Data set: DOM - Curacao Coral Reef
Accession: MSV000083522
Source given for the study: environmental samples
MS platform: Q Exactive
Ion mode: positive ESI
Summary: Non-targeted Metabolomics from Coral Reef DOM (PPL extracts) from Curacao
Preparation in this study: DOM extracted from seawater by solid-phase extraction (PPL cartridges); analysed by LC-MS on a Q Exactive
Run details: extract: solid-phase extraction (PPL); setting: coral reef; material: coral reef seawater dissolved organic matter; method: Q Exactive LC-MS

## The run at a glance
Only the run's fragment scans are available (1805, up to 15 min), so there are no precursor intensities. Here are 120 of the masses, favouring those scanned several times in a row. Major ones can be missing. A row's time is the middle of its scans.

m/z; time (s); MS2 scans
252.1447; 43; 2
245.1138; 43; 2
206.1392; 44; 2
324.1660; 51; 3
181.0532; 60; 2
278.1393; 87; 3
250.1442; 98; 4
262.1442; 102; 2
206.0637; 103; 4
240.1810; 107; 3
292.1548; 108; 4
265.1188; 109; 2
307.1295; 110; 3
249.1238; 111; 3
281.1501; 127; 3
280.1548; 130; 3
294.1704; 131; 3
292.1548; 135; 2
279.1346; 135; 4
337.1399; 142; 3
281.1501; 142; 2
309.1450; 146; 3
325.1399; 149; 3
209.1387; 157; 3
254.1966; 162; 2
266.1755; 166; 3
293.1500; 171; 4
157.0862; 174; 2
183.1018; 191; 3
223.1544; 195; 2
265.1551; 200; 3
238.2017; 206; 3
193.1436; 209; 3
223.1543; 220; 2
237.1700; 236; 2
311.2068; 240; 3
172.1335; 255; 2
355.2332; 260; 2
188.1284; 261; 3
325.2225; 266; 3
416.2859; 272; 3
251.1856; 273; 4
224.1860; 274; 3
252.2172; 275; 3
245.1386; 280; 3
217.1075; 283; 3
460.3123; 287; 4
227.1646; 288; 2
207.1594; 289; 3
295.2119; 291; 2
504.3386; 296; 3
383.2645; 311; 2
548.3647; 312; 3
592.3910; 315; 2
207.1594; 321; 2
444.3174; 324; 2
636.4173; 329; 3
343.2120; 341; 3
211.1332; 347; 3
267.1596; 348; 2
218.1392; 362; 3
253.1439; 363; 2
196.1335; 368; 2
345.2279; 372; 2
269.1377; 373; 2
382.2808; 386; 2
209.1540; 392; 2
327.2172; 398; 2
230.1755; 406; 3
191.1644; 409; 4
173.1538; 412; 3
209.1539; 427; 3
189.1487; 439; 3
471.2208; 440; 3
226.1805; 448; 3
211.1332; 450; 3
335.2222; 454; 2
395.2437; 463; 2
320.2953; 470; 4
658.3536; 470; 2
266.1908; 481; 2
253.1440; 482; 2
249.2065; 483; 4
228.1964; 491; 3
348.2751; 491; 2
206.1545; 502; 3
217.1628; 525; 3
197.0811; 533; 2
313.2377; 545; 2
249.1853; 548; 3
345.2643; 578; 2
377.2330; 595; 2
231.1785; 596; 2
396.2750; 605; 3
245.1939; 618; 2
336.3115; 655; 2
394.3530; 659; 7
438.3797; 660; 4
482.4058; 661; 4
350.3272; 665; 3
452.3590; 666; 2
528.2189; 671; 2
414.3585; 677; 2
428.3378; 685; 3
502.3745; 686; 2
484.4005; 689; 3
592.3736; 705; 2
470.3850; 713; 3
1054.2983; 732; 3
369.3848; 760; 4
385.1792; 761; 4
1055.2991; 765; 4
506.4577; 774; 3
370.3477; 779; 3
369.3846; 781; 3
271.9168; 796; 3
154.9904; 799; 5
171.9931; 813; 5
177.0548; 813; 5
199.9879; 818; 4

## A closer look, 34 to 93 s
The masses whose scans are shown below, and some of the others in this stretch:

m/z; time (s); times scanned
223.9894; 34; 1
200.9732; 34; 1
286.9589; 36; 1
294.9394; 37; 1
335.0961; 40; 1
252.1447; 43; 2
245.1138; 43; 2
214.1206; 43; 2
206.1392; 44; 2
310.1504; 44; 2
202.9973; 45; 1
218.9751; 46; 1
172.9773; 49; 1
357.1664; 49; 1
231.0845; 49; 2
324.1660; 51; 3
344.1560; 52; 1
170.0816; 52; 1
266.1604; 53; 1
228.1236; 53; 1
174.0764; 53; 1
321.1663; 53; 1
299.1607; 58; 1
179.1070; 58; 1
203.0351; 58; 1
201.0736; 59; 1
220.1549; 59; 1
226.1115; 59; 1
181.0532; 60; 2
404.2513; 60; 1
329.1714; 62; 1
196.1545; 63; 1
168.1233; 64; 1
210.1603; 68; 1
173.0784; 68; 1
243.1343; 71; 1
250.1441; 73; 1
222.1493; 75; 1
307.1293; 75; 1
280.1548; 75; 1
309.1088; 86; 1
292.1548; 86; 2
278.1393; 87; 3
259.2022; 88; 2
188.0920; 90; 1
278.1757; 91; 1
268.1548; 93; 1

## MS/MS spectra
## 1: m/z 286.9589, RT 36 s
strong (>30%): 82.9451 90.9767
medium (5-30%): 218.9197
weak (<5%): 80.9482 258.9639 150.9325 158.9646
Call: Reads as inorganic or metal-containing ion.

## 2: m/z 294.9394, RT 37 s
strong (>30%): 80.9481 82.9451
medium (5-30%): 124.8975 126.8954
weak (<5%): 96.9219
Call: Reads as salt cluster ion.

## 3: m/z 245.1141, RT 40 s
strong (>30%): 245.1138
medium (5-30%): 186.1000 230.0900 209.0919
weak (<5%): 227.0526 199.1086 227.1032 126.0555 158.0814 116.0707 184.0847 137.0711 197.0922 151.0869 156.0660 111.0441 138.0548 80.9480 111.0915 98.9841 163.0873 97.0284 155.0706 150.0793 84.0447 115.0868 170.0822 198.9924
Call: Likely Palythine, COC1=C(NCC(=O)O)CC(O)(CO)CC1=N (C10H16N2O5, [M+H]+). Likely class: Carboxylic acids and derivatives.
Structure candidates for C10H16N2O5 [M+H]+, most likely first:
- Palythine, COC1=C(NCC(=O)O)CC(O)(CO)CC1=N: 0.75
- other: 0.25
Peaks:
- m/z 245.1138 C10H17N2O5+ (precursor)
- m/z 230.0900 C9H14N2O5+•
- m/z 227.1032 C10H15N2O4+ (loss of H2O)
- m/z 209.0919 C10H13N2O3+ (loss of 2 H2O)
- m/z 199.1086 C9H15N2O3+ (loss of CH2O2)
- m/z 197.0922 C9H13N2O3+ (loss of CH4O2)
- m/z 170.0822 C8H12NO3+ (loss of C2H5NO2)
- m/z 163.0873 C9H11N2O+
- m/z 158.0814 C7H12NO3+ (loss of C3H5NO2)
- m/z 156.0660 C7H10NO3+ (loss of C3H7NO2)
- m/z 155.0706 C8H11O3+ (loss of C2H6N2O2)
- m/z 151.0869 C8H11N2O+ (loss of C2H6O4)
- m/z 138.0548 C7H8NO2+
- m/z 137.0711 C7H9N2O+
- m/z 126.0555 C6H8NO2+
- m/z 116.0707 C5H10NO2+
- m/z 115.0868 C5H11N2O+
- m/z 111.0915 C6H11N2+
- m/z 111.0441 C6H7O2+
- m/z 97.0284 C5H5O2+
- m/z 84.0447 C4H6NO+

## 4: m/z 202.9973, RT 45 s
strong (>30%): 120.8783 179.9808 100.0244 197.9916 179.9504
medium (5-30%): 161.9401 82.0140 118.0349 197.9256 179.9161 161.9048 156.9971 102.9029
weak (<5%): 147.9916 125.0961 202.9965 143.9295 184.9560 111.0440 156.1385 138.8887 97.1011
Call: Reads as magnesium adduct ion (MgC4H7N2O4S+).

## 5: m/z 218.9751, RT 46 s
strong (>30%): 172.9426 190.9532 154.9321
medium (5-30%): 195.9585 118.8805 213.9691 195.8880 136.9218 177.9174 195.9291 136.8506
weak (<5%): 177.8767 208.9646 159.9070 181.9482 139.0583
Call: Reads as inorganic or metal-containing ion.

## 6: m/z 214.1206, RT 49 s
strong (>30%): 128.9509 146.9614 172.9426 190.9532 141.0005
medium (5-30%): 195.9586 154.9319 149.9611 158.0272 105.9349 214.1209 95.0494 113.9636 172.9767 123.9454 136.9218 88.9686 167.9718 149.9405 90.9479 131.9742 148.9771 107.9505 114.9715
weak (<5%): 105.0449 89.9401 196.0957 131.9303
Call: Reads as inorganic or metal-containing ion.

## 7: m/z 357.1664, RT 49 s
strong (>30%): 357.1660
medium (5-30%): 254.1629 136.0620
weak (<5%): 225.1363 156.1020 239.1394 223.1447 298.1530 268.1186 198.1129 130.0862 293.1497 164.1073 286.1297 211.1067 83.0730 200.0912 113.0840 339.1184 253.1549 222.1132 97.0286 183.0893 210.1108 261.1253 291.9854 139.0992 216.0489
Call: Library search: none. Formula: undetermined. Small ions: 164.1073 C10H14NO+, 156.1020 C8H14NO2+, 136.0620 C5H6N5+, 130.0862 C6H12NO2+.

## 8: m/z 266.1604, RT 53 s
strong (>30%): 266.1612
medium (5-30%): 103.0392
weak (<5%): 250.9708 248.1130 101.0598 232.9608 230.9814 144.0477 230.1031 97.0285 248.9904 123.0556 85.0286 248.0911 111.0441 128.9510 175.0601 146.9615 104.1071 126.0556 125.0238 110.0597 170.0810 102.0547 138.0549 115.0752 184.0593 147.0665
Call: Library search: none. Formula: undetermined. Mass differences fit C6H10O5 to 104.1071. Small ions: 147.0665 C7H7N4+, 123.0556 C6H7N2O+, 115.0752 C6H11O2+, 104.1071 C5H14NO+, 103.0392 C4H7O3+, 102.0547 C4H8NO2+, 101.0598 C5H9O2+.

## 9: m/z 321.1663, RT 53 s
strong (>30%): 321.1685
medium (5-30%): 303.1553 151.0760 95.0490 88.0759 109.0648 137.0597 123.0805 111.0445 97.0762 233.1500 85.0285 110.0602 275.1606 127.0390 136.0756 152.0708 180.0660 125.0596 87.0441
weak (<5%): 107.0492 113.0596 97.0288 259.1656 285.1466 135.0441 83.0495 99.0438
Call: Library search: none. Formula: undetermined. Mass differences fit H2O to 303.1553, CH2O2 to 275.1606. Small ions: 137.0597 C8H9O2+, 127.0390 C6H7O3+, 125.0596 C7H9O2+, 123.0805 C8H11O+, 113.0596 C6H9O2+, 111.0445 C6H7O2+, 110.0602 C6H8NO+, 109.0648 C7H9O+, 107.0492 C7H7O+, 99.0438 C5H7O2+, 97.0762 C5H9N2+, 97.0288 C5H5O2+, 95.0490 C6H7O+, 88.0759 C4H10NO+, 87.0441 C4H7O2+, 85.0285 C4H5O2+, 83.0495 C5H7O+.

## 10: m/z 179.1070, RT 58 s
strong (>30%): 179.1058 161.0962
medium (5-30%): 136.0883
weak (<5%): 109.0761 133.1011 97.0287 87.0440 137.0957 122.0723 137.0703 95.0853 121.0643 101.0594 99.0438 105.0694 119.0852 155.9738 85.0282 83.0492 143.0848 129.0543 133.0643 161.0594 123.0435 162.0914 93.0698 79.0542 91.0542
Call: Ion C11H15O2+, likely [M+H]+ of C11H14O2; structure open.
Peaks:
- m/z 179.1058 C11H15O2+ (precursor)
- m/z 161.0962 C11H13O+ (loss of H2O)
- m/z 137.0957 C9H13O+ (loss of C2H2O)
- m/z 136.0883 C9H12O+•
- m/z 133.1011 C10H13+ (loss of CH2O2)
- m/z 121.0643 C8H9O+ (loss of C3H6O)
- m/z 119.0852 C9H11+ (loss of C2H4O2)
- m/z 105.0694 C8H9+ (loss of C3H6O2)
- m/z 101.0594 C5H9O2+ (loss of C6H6)
- m/z 99.0438 C5H7O2+ (loss of C6H8)
- m/z 97.0287 C5H5O2+ (loss of C6H10)
- m/z 95.0853 C7H11+ (loss of C4H4O2)
- m/z 87.0440 C4H7O2+ (loss of C7H8)

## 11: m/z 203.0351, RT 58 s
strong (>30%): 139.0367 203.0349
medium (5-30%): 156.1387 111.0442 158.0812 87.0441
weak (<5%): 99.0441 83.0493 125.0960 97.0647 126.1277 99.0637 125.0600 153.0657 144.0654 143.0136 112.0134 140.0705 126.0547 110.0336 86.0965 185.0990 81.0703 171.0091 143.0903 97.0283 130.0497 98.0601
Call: Ion C6H12NaO4S+, likely [M+Na]+ of C6H12O4S; structure open. Another ion of the same compound would help confirm this.
Peaks:
- m/z 203.0349 C6H12NaO4S+ (precursor)
- m/z 139.0367 C5H8NaO3+ (loss of CH4OS)
- m/z 111.0442 C6H7O2+
- m/z 99.0441 C5H7O2+
- m/z 97.0647 C6H9O+
- m/z 87.0441 C4H7O2+
- m/z 83.0493 C5H7O+

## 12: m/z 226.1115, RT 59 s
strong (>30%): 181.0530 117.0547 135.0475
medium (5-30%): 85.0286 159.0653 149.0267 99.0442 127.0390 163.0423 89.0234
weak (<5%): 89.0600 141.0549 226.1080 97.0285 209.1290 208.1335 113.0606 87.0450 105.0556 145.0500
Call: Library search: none. Tentative formulas, best first: C8H20NO4S+ 0.51. If right, neutral C8H19NO4S, [M+H]+. If C8H20NO4S+: peaks explained: 181.0530 C6H13O4S+, 163.0423 C6H11O3S+, 149.0267 C5H9O3S+, 135.0475 C5H11O2S+, 117.0547 C5H9O3+, 99.0442 C5H7O2+, 89.0600 C4H9O2+, 89.0234 C3H5O3+, 85.0286 C4H5O2+. Mass differences fit C2H7N to 181.0530, C3H9NO2 to 135.0475.

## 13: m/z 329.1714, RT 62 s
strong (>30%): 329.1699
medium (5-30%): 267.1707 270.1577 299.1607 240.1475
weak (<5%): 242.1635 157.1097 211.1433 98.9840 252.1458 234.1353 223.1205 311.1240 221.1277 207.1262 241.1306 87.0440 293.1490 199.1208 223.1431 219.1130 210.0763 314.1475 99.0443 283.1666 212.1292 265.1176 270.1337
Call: Ion formula probably C15H25N2O6+.
Peaks:
- m/z 329.1699 C15H25N2O6+ (precursor)
- m/z 299.1607 C14H23N2O5+ (loss of CH2O)
- m/z 293.1490 C15H21N2O4+ (loss of 2 H2O)
- m/z 270.1577 C13H22N2O4+•
- m/z 270.1337 C13H20NO5+ (loss of C2H5NO)
- m/z 267.1707 C14H23N2O3+ (loss of CH2O3)
- m/z 265.1176 C13H17N2O4+
- m/z 241.1306 C12H19NO4+•
- m/z 240.1475 C12H20N2O3+•
- m/z 223.1205 C12H17NO3+•
- m/z 221.1277 C12H17N2O2+
- m/z 219.1130 C12H15N2O2+
- m/z 212.1292 C11H18NO3+
- m/z 210.0763 C10H12NO4+
- m/z 207.1262 C12H17NO2+•
- m/z 99.0443 C5H7O2+
- m/z 87.0440 C4H7O2+

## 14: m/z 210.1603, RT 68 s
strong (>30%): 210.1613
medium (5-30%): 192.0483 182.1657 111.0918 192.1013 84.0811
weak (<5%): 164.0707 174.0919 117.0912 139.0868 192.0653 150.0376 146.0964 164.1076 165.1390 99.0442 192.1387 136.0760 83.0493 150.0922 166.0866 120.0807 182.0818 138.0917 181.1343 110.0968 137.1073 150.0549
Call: Ion formula probably C11H20N3O+. The call may need more than this one scan.
Peaks:
- m/z 210.1613 C11H20N3O+ (precursor)
- m/z 182.1657 C10H20N3+ (loss of CO)
- m/z 181.1343 C10H17N2O+ (loss of CH3N)
- m/z 165.1390 C10H17N2+ (loss of CH3NO)
- m/z 164.1076 C10H14NO+ (loss of CH6N2)
- m/z 150.0922 C9H12NO+ (loss of C2H8N2)
- m/z 146.0964 C10H12N+
- m/z 139.0868 C7H11N2O+ (loss of C4H9N)
- m/z 138.0917 C8H12NO+ (loss of C3H8N2)
- m/z 137.1073 C8H13N2+ (loss of C3H7NO)
- m/z 136.0760 C8H10NO+ (loss of C3H10N2)
- m/z 120.0807 C8H10N+ (loss of C3H10N2O)
- m/z 111.0918 C6H11N2+ (loss of C5H9NO)
- m/z 110.0968 C7H12N+
- m/z 84.0811 C5H10N+
- m/z 83.0493 C5H7O+

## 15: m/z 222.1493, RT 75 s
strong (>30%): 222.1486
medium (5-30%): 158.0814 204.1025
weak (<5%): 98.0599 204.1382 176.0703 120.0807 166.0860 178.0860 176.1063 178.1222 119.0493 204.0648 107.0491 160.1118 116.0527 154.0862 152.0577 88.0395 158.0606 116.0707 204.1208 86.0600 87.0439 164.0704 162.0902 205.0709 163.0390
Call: Ion formula probably C13H20NO2+.

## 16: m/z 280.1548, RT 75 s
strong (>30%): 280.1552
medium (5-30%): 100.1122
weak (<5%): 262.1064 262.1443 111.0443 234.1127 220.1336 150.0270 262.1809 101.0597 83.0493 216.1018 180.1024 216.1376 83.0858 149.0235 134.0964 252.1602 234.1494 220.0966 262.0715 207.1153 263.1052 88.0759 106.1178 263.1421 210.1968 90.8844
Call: The ion is C15H22NO4+.
Peaks:
- m/z 280.1552 C15H22NO4+ (precursor)
- m/z 262.1443 C15H20NO3+ (loss of H2O)
- m/z 252.1602 C14H22NO3+ (loss of CO)
- m/z 234.1494 C14H20NO2+ (loss of CH2O2)
- m/z 234.1127 C13H16NO3+ (loss of C2H6O)
- m/z 220.1336 C13H18NO2+ (loss of C2H4O2)
- m/z 220.0966 C12H14NO3+ (loss of C3H8O)
- m/z 216.1376 C14H18NO+ (loss of CH2O2 + H2O)
- m/z 216.1018 C13H14NO2+
- m/z 180.1024 C10H14NO2+
- m/z 149.0235 C8H5O3+
- m/z 134.0964 C9H12N+
- m/z 111.0443 C6H7O2+
- m/z 101.0597 C5H9O2+
- m/z 100.1122 C6H14N+
- m/z 88.0759 C4H10NO+
- m/z 83.0858 C6H11+
- m/z 83.0493 C5H7O+

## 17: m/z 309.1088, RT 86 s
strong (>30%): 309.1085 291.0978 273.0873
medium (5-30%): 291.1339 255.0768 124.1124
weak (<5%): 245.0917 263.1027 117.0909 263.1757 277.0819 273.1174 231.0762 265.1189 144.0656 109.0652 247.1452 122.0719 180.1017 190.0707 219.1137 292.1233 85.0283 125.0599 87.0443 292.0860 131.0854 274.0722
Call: Ion C14H17N2O6+, likely [M+H]+ of C14H16N2O6; structure open.
Peaks:
- m/z 309.1085 C14H17N2O6+ (precursor)
- m/z 291.0978 C14H15N2O5+ (loss of H2O)
- m/z 277.0819 C13H13N2O5+ (loss of CH4O)
- m/z 273.0873 C14H13N2O4+ (loss of 2 H2O)
- m/z 265.1189 C13H17N2O4+ (loss of CO2)
- m/z 263.1027 C13H15N2O4+ (loss of CH2O2)
- m/z 255.0768 C14H11N2O3+ (loss of 3 H2O)
- m/z 245.0917 C13H13N2O3+ (loss of CH2O2 + H2O)
- m/z 231.0762 C12H11N2O3+ (loss of C2H6O3)
- m/z 219.1137 C12H15N2O2+ (loss of C2H2O4)
- m/z 190.0707 C7H12NO5+
- m/z 180.1017 C10H14NO2+
- m/z 144.0656 C6H10NO3+
- m/z 125.0599 C7H9O2+
- m/z 124.1124 C8H14N+
- m/z 117.0909 C6H13O2+
- m/z 109.0652 C7H9O+
- m/z 85.0283 C4H5O2+

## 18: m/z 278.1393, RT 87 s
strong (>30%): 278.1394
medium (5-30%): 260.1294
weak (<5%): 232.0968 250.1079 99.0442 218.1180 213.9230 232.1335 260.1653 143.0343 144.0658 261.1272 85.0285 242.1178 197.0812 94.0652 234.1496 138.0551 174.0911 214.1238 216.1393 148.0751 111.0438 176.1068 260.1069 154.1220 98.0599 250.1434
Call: The ion is C15H20NO4+.
Peaks:
- m/z 278.1394 C15H20NO4+ (precursor)
- m/z 250.1434 C14H20NO3+ (loss of CO)
- m/z 250.1079 C13H16NO4+ (loss of C2H4)
- m/z 242.1178 C15H16NO2+ (loss of 2 H2O)
- m/z 234.1496 C14H20NO2+ (loss of CO2)
- m/z 232.1335 C14H18NO2+ (loss of CH2O2)
- m/z 232.0968 C13H14NO3+ (loss of C2H6O)
- m/z 218.1180 C13H16NO2+ (loss of C2H4O2)
- m/z 216.1393 C14H18NO+ (loss of CH2O3)
- m/z 214.1238 C14H16NO+ (loss of CH2O2 + H2O)
- m/z 197.0812 C10H13O4+ (loss of C5H7N)
- m/z 176.1068 C11H14NO+
- m/z 174.0911 C11H12NO+
- m/z 154.1220 C9H16NO+
- m/z 148.0751 C9H10NO+
- m/z 144.0658 C6H10NO3+
- m/z 143.0343 C6H7O4+
- m/z 138.0551 C7H8NO2+
- m/z 111.0438 C6H7O2+
- m/z 99.0442 C5H7O2+
- m/z 98.0599 C5H8NO+
- m/z 94.0652 C6H8N+
- m/z 85.0285 C4H5O2+

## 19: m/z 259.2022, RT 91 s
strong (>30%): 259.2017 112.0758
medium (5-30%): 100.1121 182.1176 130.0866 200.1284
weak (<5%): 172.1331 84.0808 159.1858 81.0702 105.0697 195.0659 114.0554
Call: The ion is C13H27N2O3+.
Peaks:
- m/z 259.2017 C13H27N2O3+ (precursor)
- m/z 200.1284 C10H18NO3+ (loss of C3H9N)
- m/z 182.1176 C10H16NO2+
- m/z 172.1331 C9H18NO2+ (loss of C4H9NO)
- m/z 159.1858 C9H23N2+
- m/z 130.0866 C6H12NO2+
- m/z 112.0758 C6H10NO+
- m/z 100.1121 C6H14N+
- m/z 84.0808 C5H10N+

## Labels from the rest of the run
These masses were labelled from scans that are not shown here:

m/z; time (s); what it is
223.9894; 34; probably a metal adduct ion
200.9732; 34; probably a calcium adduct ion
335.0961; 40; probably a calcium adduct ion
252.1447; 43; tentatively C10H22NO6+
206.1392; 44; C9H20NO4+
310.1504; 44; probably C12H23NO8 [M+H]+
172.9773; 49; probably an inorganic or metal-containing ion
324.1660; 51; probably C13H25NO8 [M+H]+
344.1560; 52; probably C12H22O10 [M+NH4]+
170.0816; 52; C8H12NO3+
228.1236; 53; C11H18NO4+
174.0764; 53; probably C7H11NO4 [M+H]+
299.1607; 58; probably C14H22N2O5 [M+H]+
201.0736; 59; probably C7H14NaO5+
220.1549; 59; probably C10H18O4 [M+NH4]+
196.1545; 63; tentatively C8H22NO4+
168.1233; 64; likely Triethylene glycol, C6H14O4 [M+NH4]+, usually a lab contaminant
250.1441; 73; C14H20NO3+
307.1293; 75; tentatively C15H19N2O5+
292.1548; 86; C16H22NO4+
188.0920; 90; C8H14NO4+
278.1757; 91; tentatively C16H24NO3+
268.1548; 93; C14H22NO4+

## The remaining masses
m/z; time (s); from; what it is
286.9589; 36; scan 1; probably an inorganic or metal-containing ion
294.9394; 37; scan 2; probably a salt cluster ion
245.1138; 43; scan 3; likely Palythine, C10H16N2O5 [M+H]+
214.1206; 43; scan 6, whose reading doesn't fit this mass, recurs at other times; unassigned (perhaps background, or a peak's tail)
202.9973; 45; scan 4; probably a magnesium adduct ion
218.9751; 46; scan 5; probably an inorganic or metal-containing ion
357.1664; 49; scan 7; unassigned
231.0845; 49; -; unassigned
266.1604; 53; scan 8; unassigned
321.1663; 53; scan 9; unassigned
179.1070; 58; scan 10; probably C11H14O2 [M+H]+
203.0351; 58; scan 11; probably C6H12O4S [M+Na]+
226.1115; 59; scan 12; unassigned
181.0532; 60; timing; probably [M+H]+ of the molecule that gives 203.0351 (C6H12O4S)
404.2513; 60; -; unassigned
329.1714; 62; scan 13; tentatively C15H25N2O6+
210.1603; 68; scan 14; tentatively C11H20N3O+
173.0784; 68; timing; probably [M+Na]+ of the molecule that gives 168.1233 (likely Triethylene glycol), usually a lab contaminant
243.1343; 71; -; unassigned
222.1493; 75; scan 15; tentatively C13H20NO2+
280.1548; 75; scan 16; C15H22NO4+
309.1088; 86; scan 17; probably C14H16N2O6 [M+H]+
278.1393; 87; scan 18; C15H20NO4+
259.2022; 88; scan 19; C13H27N2O3+

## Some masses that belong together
- At 58 s, 2 masses probably come from one molecule, C6H12O4S: 203.0351 [M+Na]+ and 181.0532 [M+H]+.
- At 64 s, 2 masses probably come from one molecule, likely Triethylene glycol (C6H14O4), usually a lab contaminant: 168.1233 [M+NH4]+ and 173.0784 [M+Na]+.